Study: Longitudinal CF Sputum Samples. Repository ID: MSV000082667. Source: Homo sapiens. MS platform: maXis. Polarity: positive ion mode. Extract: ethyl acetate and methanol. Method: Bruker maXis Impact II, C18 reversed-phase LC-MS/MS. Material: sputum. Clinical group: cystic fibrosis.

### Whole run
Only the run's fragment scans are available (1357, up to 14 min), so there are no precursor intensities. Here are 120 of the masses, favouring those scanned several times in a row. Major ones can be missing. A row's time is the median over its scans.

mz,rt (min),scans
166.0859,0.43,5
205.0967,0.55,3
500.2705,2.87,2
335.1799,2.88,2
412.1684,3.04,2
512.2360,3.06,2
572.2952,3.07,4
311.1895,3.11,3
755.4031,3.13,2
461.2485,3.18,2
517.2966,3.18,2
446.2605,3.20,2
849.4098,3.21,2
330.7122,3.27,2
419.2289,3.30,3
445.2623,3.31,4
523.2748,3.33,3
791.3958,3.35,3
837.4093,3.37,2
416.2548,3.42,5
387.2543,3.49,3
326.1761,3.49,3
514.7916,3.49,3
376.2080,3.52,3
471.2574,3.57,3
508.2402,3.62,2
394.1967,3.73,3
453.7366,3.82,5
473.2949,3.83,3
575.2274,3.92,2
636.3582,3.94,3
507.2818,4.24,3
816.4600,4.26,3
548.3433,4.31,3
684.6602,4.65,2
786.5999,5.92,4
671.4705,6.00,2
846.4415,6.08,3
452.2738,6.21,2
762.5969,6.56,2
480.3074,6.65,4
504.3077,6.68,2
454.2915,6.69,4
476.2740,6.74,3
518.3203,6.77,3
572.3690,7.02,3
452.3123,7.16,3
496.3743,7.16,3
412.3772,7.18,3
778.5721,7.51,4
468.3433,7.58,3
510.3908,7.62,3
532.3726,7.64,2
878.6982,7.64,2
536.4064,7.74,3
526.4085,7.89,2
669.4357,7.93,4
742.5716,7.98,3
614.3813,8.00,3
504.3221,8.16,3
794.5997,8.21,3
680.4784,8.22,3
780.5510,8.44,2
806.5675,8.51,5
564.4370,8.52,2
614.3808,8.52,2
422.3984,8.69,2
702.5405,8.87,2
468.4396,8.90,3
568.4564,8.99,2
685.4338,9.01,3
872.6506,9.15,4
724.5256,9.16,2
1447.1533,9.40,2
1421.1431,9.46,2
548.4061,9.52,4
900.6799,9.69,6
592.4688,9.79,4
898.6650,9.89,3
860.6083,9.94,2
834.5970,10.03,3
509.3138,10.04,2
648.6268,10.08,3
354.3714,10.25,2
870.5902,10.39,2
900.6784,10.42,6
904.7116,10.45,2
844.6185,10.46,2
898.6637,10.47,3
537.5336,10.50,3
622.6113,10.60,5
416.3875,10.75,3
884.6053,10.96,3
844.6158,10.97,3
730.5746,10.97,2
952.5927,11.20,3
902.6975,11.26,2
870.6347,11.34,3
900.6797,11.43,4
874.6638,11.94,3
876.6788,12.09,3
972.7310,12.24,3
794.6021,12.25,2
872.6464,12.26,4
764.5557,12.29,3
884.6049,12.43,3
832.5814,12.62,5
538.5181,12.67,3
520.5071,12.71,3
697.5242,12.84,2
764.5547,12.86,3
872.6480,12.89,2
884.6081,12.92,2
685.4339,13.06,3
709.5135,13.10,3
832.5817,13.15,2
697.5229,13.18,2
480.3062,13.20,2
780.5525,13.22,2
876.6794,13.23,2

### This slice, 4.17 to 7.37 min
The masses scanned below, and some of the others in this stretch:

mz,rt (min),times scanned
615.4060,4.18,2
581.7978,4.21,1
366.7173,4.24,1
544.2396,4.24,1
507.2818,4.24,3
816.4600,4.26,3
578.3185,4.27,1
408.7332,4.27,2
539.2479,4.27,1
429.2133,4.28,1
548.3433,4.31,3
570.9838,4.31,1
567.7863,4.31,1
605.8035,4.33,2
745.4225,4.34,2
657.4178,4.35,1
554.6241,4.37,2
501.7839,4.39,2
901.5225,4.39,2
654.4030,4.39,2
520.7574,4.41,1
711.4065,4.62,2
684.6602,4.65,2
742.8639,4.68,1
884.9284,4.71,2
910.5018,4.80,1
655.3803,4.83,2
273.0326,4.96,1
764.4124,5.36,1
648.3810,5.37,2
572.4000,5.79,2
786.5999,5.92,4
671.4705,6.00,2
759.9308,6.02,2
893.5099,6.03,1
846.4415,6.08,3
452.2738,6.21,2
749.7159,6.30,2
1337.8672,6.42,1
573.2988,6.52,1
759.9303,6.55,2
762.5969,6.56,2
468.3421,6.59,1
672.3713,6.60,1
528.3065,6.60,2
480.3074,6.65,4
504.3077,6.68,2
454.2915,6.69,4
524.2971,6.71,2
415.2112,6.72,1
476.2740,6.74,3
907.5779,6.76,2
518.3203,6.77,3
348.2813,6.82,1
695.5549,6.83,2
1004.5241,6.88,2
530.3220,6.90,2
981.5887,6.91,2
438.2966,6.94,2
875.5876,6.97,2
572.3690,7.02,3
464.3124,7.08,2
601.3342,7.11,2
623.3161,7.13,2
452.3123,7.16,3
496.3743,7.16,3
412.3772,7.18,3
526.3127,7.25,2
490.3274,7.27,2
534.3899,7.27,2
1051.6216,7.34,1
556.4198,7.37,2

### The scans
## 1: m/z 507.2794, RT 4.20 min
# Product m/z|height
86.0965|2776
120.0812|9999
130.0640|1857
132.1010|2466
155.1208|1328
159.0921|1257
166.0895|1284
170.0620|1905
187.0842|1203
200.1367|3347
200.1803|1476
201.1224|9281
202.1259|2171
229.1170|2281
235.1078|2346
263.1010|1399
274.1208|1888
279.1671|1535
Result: Best ion formula, uncertain: C25H39N4O7+. Estimated probability 0.77.
Peaks:
  m/z 86.0965 C5H12N+
  m/z 120.0812 C8H10N+
  m/z 130.0640 C9H8N+
  m/z 132.1010 C6H14NO2+
  m/z 159.0921 C10H11N2+
  m/z 201.1224 C9H17N2O3+
  m/z 229.1170 C10H17N2O4+
  m/z 235.1078 C12H15N2O3+
  m/z 263.1010 C13H15N2O4+

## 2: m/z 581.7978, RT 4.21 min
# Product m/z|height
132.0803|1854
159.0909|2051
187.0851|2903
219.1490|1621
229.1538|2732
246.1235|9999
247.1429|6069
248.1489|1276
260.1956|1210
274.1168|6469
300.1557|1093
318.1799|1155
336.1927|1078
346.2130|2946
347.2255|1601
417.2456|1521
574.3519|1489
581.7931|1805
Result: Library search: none. No confident formula. Low-mass fragments fit 159.0909 C10H11N2+, 132.0803 C9H10N+.

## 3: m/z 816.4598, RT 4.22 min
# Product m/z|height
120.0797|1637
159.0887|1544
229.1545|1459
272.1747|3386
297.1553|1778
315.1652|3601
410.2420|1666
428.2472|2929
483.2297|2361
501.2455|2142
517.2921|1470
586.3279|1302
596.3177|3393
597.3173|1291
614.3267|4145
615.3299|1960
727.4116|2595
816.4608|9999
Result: Best ion formula, uncertain: C39H62N9O10+. Estimated probability 0.52.
Peaks:
  m/z 120.0797 C8H10N+
  m/z 229.1545 C11H21N2O3+
  m/z 272.1747 C16H22N3O+
  m/z 315.1652 C13H23N4O5+
  m/z 410.2420 C24H32N3O3+
  m/z 428.2472 C18H38NO10+
  m/z 483.2297 C19H31N8O7+
  m/z 586.3279 C24H44N9O8+
  m/z 614.3267 C30H44N7O7+
  m/z 727.4116 C36H55N8O8+ (C3H7NO2 lost)
  m/z 816.4608 C39H62N9O10+ precursor

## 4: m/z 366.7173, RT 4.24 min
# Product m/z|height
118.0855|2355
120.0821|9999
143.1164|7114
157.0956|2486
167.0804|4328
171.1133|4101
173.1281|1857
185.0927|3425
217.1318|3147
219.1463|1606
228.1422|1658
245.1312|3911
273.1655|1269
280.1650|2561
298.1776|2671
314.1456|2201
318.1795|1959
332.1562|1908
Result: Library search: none. No confident formula. Low-mass fragments fit 118.0855 C5H12NO2+.

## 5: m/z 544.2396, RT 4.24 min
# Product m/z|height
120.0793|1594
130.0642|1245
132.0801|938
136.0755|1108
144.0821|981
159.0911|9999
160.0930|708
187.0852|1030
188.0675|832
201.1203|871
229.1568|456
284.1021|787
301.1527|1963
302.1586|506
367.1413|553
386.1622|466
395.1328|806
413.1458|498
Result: Ion C26H34N5O8+, likely [M+H]+ of C26H33N5O8; structure open. Estimated probability 0.74.
Peaks:
  m/z 130.0642 C9H8N+
  m/z 132.0801 C9H10N+
  m/z 136.0755 C8H10NO+
  m/z 159.0911 C10H11N2+
  m/z 187.0852 C11H11N2O+
  m/z 284.1021 C15H14N3O3+
  m/z 395.1328 C20H19N4O5+

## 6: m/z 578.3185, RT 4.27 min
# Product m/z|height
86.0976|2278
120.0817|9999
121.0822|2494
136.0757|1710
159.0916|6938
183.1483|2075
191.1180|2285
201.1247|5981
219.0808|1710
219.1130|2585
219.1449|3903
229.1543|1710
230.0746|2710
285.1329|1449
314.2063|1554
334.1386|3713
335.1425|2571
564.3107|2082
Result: Best ion formula, uncertain: C28H44N5O8+. This spectrum alone may not be enough to confirm it. Estimated probability 0.57.
Peaks:
  m/z 136.0757 C8H10NO+
  m/z 159.0916 C10H11N2+
  m/z 183.1483 C10H19N2O+
  m/z 191.1180 C11H15N2O+
  m/z 201.1247 C12H15N3+•
  m/z 219.1130 C12H15N2O2+
  m/z 219.1449 C8H19N4O3+
  m/z 229.1543 C11H21N2O3+
  m/z 314.2063 C15H28N3O4+
  m/z 334.1386 C16H20N3O5+
  m/z 335.1425 C11H21N5O7+•

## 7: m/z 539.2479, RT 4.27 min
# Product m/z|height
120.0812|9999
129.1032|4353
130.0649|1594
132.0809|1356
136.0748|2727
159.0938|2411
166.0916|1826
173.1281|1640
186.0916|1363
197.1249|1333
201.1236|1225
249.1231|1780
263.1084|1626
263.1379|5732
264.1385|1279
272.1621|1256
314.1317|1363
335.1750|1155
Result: Best ion formula, uncertain: C28H35N4O7+. This scan alone may not settle the call. Estimated probability 0.78.
Peaks:
  m/z 120.0812 C8H10N+
  m/z 130.0649 C9H8N+
  m/z 132.0809 C9H10N+
  m/z 136.0748 C8H10NO+
  m/z 173.1281 C8H17N2O2+
  m/z 186.0916 C12H12NO+
  m/z 201.1236 C9H17N2O3+
  m/z 249.1231 C13H17N2O3+
  m/z 263.1379 C14H19N2O3+
  m/z 272.1621 C15H20N4O+•
  m/z 335.1750 C21H23N2O2+

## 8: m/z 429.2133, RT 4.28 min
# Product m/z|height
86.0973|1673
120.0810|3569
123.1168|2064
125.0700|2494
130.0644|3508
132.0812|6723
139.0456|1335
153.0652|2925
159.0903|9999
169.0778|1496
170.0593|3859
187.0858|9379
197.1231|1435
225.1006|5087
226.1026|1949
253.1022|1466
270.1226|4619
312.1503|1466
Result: Best ion formula, uncertain: C23H25N8O+. Estimated probability 0.53.
Peaks:
  m/z 120.0810 C8H10N+
  m/z 123.1168 C9H15+
  m/z 125.0700 C6H9N2O+
  m/z 130.0644 C9H8N+
  m/z 132.0812 C9H10N+
  m/z 159.0903 C10H11N2+
  m/z 170.0593 C11H8NO+
  m/z 187.0858 C11H11N2O+
  m/z 225.1006 C14H13N2O+

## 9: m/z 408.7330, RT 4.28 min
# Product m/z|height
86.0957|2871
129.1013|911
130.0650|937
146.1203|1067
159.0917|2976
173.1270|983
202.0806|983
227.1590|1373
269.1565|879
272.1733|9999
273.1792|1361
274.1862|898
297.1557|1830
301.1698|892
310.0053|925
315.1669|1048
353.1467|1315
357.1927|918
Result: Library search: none. No confident formula. Low-mass fragments fit 159.0917 C10H11N2+, 130.0650 C9H8N+, 86.0957 C5H12N+.

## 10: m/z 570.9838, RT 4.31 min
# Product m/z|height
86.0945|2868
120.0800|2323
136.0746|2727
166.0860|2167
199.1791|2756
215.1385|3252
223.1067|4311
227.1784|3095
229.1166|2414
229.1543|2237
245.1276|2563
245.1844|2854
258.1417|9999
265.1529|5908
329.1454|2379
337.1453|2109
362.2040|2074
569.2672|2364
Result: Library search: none. No confident formula. Low-mass fragments fit 166.0860 C9H12NO2+, 120.0800 C8H10N+.

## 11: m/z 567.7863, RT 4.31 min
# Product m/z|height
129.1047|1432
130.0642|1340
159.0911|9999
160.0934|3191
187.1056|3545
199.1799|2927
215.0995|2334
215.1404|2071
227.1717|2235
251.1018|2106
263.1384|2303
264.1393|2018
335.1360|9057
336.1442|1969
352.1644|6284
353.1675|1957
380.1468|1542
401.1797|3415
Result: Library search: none. No confident formula. Low-mass fragments fit 159.0911 C10H11N2+, 130.0642 C9H8N+.

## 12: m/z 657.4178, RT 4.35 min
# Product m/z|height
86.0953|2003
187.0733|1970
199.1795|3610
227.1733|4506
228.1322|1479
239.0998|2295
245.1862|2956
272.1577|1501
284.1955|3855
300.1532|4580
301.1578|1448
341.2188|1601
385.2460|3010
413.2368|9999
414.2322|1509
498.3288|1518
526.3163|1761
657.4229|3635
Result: Ion C31H57N6O9+, likely [M+H]+ of C31H56N6O9; structure open. Estimated probability 0.88.
Peaks:
  m/z 86.0953 C5H12N+
  m/z 187.0733 C10H9N3O+•
  m/z 199.1795 C11H23N2O+
  m/z 228.1322 C8H16N6O2+•
  m/z 272.1577 C10H20N6O3+•
  m/z 284.1955 C14H26N3O3+
  m/z 300.1532 C11H20N6O4+•
  m/z 413.2368 C19H33N4O6+
  m/z 414.2322 C18H32N5O6+
  m/z 498.3288 C26H46N2O7+•
  m/z 657.4229 C31H57N6O9+ precursor

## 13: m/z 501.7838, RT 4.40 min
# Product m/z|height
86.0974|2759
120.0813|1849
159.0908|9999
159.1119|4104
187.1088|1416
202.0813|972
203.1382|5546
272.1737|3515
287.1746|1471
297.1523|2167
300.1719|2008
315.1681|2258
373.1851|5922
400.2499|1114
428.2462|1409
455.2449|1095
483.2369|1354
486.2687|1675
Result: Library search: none. No confident formula. Low-mass fragments fit 159.1119 C7H15N2O2+, 159.0908 C10H11N2+.

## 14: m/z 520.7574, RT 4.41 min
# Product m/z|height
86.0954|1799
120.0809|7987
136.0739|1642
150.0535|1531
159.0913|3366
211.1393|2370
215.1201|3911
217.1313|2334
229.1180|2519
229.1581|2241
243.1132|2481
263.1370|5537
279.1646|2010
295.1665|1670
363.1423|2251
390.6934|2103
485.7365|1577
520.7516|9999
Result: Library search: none. No confident formula. Low-mass fragments fit 159.0913 C10H11N2+, 120.0809 C8H10N+.

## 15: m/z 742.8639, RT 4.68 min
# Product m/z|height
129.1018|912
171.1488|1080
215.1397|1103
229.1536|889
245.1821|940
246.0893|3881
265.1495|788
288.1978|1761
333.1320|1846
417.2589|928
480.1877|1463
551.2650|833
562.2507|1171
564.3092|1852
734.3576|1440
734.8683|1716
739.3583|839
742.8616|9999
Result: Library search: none. No confident formula. Low-mass fragments fit 171.1488 C9H19N2O+, 129.1018 C6H13N2O+.

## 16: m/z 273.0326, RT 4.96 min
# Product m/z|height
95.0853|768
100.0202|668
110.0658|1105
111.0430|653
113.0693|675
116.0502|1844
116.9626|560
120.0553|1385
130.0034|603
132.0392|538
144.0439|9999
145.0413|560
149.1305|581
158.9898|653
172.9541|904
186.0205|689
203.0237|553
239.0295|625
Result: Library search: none. Ranked ion formulas (unconfirmed): C13H9N2O3S+, score 0.08.

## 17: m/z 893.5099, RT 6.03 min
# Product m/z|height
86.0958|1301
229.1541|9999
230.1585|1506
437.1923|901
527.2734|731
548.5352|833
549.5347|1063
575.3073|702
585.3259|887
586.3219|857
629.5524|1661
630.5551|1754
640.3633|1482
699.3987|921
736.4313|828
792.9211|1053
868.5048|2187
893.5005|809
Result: Best ion formula, uncertain: C46H69N8O10+. Estimated probability 0.53.
Peaks:
  m/z 86.0958 C5H12N+
  m/z 229.1541 C11H21N2O3+
  m/z 437.1923 C22H25N6O4+
  m/z 586.3219 C30H44N5O7+
  m/z 868.5048 C44H68N8O10+•
  m/z 893.5005 C46H69N8O10+ precursor

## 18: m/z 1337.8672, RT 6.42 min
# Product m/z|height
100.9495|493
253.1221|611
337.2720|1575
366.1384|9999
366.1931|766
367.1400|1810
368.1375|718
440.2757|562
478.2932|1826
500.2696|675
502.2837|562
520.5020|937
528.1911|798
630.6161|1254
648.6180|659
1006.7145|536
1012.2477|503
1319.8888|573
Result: Best ion formula, uncertain: C68H125N2O23+. This scan alone may not settle the call. Estimated probability 0.70.
Peaks:
  m/z 253.1221 C17H17O2+
  m/z 337.2720 C21H37O3+
  m/z 366.1384 C14H24NO10+
  m/z 478.2932 C30H40NO4+
  m/z 500.2696 C21H42NO12+
  m/z 502.2837 C21H44NO12+
  m/z 1006.7145 C57H100NO13+
Possible structures for C68H124N2O23 [M+H]+ (probability):
  9% Gb4Cer d18:1/24:1, CCCCCCCCC=CCCCCCCCCCCCCCC(=O)NC(COC1OC(CO)C(OC2OC(CO)C(OC3OC(CO)C(O)C(OC4OC(CO)C(O)C(O)C4NC(C)=O)C3O)C(O)C2O)C(O)C1O)C(O)C=CCCCCCCCCCCCCC
  8% GA1 d18:1/24:1, CCCCCCCCC=CCCCCCCCCCCCCCC(=O)NC(COC1OC(CO)C(OC2OC(CO)C(OC3OC(CO)C(O)C(OC4OC(CO)C(O)C(O)C4O)C3NC(C)=O)C(O)C2O)C(O)C1O)C(O)C=CCCCCCCCCCCCCC
  6% GA1 d20:0/22:2, CCCCCC=CCC=CCCCCCCCCCCCC(=O)NC(COC1OC(CO)C(OC2OC(CO)C(OC3OC(CO)C(O)C(OC4OC(CO)C(O)C(O)C4O)C3NC(C)=O)C(O)C2O)C(O)C1O)C(O)CCCCCCCCCCCCCCCCC
  4% GA1 d20:1/22:1, CCCCCCCCC=CCCCCCCCCCCCC(=O)NC(COC1OC(CO)C(OC2OC(CO)C(OC3OC(CO)C(O)C(OC4OC(CO)C(O)C(O)C4O)C3NC(C)=O)C(O)C2O)C(O)C1O)C(O)C=CCCCCCCCCCCCCCCC
  3% CCCCCCCCC=CCCCCCCCCCCCCCC(=O)NC(COC1OC(CO)C(OC2OC(CO)C(O)C(OC3OC(CO)C(OC4OC(CO)C(O)C(O)C4O)C(O)C3NC(C)=O)C2O)C(O)C1O)C(O)C=CCCCCCCCCCCCCC
  70% other

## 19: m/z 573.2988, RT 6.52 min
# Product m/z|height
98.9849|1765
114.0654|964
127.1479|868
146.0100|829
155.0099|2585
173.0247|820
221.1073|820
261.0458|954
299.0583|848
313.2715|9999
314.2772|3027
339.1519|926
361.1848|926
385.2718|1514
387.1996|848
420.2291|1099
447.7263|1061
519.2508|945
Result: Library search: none. No confident formula. Low-mass fragments fit 127.1479 C9H19+, 114.0654 C4H8N3O+.

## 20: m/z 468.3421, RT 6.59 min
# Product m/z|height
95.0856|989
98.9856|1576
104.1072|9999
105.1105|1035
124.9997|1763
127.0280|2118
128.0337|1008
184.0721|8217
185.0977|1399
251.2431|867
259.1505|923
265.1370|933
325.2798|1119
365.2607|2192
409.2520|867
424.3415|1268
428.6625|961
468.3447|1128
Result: Best ion formula, uncertain: C23H51NO6P+. This scan alone may not settle the call. Estimated probability 0.73.
Peaks:
  m/z 95.0856 C7H11+
  m/z 104.1072 C5H14NO+
  m/z 124.9997 C2H6O4P+
  m/z 468.3447 C23H51NO6P+ precursor

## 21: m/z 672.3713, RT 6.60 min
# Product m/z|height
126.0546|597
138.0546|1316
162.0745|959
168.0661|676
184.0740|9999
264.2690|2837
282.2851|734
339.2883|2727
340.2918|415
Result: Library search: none. No confident formula. Low-mass fragments fit 138.0546 C7H8NO2+, 126.0546 C6H8NO2+.

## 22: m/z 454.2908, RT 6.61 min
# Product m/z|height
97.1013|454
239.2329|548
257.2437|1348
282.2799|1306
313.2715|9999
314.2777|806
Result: lysophosphatidylethanolamine; LPE 16:0; C21H44NO7P; [M+H]+.
Peaks:
  m/z 97.1013 C7H13+

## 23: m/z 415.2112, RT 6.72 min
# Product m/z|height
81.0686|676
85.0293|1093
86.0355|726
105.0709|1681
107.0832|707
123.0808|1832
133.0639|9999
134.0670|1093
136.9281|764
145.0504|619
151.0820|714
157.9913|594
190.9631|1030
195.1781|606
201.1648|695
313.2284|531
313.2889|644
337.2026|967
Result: Best ion formula, uncertain: C24H31O6+. This scan alone may not settle the call. Estimated probability 0.74.
Peaks:
  m/z 123.0808 C8H11O+
  m/z 133.0639 C9H9O+
Possible structures for C24H30O6 [M+H]+ (probability):
  9% Dimethyldibenzylidene sorbitol, Cc1ccc(C2OC3COC(c4ccc(C)c(C)c4)OC3C(C(O)CO)O2)cc1C
  4% CCc1ccc(C2OC3COC(c4ccc(CC)cc4)OC3C(C(O)CO)O2)cc1
  87% other

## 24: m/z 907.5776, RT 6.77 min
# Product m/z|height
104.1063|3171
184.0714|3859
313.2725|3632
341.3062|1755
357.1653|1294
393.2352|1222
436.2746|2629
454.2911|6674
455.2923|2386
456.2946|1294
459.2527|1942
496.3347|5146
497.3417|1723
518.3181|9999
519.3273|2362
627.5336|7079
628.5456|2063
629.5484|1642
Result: Appears at about the same time as scan 22, and together they fit one molecule, C21H44NO7P, as [M+H]+ there and [2M+H]+ here. So this ion is probably C42H89N2O14P2+.
Peaks:
  m/z 104.1063 C5H14NO+
  m/z 313.2725 C19H37O3+
  m/z 454.2911 C21H45NO7P+
  m/z 629.5484 C41H73O4+

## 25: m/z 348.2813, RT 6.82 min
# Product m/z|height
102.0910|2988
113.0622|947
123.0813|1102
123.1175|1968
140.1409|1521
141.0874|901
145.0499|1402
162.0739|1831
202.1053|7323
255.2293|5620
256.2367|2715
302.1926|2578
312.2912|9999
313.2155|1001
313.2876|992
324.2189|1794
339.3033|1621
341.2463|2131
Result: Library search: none. No confident formula. Low-mass fragments fit 102.0910 C5H12NO+.

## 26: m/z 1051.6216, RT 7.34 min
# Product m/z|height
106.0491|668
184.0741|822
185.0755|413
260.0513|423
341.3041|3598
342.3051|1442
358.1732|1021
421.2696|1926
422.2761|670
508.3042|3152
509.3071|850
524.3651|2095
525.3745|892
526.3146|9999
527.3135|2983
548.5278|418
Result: Ion formula C48H97N2O18P2+; adduct and structure open. Some main peaks are unassigned, so the spectrum may be mixed.

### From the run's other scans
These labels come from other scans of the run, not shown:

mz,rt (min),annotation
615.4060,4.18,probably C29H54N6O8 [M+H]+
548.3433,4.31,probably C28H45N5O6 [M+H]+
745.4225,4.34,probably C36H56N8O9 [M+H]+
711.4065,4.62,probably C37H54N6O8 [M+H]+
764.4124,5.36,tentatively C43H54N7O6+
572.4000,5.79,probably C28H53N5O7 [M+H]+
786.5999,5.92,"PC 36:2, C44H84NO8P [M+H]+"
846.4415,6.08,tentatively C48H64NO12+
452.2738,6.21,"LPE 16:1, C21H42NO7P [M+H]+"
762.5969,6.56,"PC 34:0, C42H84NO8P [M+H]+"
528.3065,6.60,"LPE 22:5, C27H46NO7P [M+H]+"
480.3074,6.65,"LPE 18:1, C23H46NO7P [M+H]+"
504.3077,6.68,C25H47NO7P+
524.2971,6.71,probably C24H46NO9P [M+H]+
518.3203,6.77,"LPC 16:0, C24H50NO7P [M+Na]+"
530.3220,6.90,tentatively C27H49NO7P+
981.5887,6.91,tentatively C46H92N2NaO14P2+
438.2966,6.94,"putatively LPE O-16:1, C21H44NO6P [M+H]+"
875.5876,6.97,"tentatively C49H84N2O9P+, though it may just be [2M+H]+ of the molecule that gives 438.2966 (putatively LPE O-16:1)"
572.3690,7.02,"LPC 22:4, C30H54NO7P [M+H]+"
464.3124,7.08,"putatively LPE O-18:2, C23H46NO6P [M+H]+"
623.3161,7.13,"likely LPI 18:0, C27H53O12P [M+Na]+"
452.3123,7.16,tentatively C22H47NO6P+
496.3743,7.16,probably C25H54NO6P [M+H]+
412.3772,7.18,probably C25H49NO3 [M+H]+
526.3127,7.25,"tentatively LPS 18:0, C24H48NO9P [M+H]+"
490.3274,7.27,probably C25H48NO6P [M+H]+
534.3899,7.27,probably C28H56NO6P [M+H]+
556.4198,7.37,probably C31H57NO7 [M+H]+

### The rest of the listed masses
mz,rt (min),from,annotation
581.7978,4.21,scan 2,unknown
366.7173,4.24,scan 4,unknown
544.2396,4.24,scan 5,probably C26H33N5O8 [M+H]+
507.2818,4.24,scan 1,tentatively C25H39N4O7+
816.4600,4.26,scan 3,tentatively C39H62N9O10+
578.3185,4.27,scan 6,tentatively C28H44N5O8+
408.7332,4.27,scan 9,unknown
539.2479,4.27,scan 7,tentatively C28H35N4O7+
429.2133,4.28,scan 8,tentatively C23H25N8O+
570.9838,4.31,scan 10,unknown
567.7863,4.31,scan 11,unknown
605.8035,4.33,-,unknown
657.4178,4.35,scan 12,probably C31H56N6O9 [M+H]+
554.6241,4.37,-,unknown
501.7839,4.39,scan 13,unknown
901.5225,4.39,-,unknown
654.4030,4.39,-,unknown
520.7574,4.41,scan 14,unknown
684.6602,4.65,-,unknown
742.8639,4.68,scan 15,unknown
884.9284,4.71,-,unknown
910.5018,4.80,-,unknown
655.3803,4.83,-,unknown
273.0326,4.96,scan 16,unknown
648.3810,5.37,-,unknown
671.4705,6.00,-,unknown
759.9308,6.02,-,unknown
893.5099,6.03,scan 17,tentatively C46H69N8O10+
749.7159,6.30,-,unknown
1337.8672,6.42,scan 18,tentatively C68H125N2O23+
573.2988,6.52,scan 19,unknown
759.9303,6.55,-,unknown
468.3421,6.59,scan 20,tentatively C23H51NO6P+
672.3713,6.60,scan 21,unknown
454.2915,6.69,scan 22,"LPE 16:0, C21H44NO7P [M+H]+"
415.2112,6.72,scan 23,tentatively C24H31O6+
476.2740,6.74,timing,probably [M+Na]+ of the molecule that gives 454.2915 (LPE 16:0)
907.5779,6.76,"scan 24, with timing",probably [2M+H]+ of the molecule that gives 454.2915 (LPE 16:0)
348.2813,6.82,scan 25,unknown
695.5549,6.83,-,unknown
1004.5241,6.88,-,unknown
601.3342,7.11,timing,probably [M+H]+ of the molecule that gives 623.3161 (likely LPI 18:0)
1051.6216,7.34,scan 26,probably C48H97N2O18P2+ (the spectrum may be mixed)

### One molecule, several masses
- At 6.69 min, 3 masses probably come from one molecule, LPE 16:0 (C21H44NO7P): 454.2915 [M+H]+, 476.2740 [M+Na]+ and 907.5779 [2M+H]+.
- At 7.13 min, 2 masses probably come from one molecule, likely LPI 18:0 (C27H53O12P): 623.3161 [M+Na]+ and 601.3342 [M+H]+.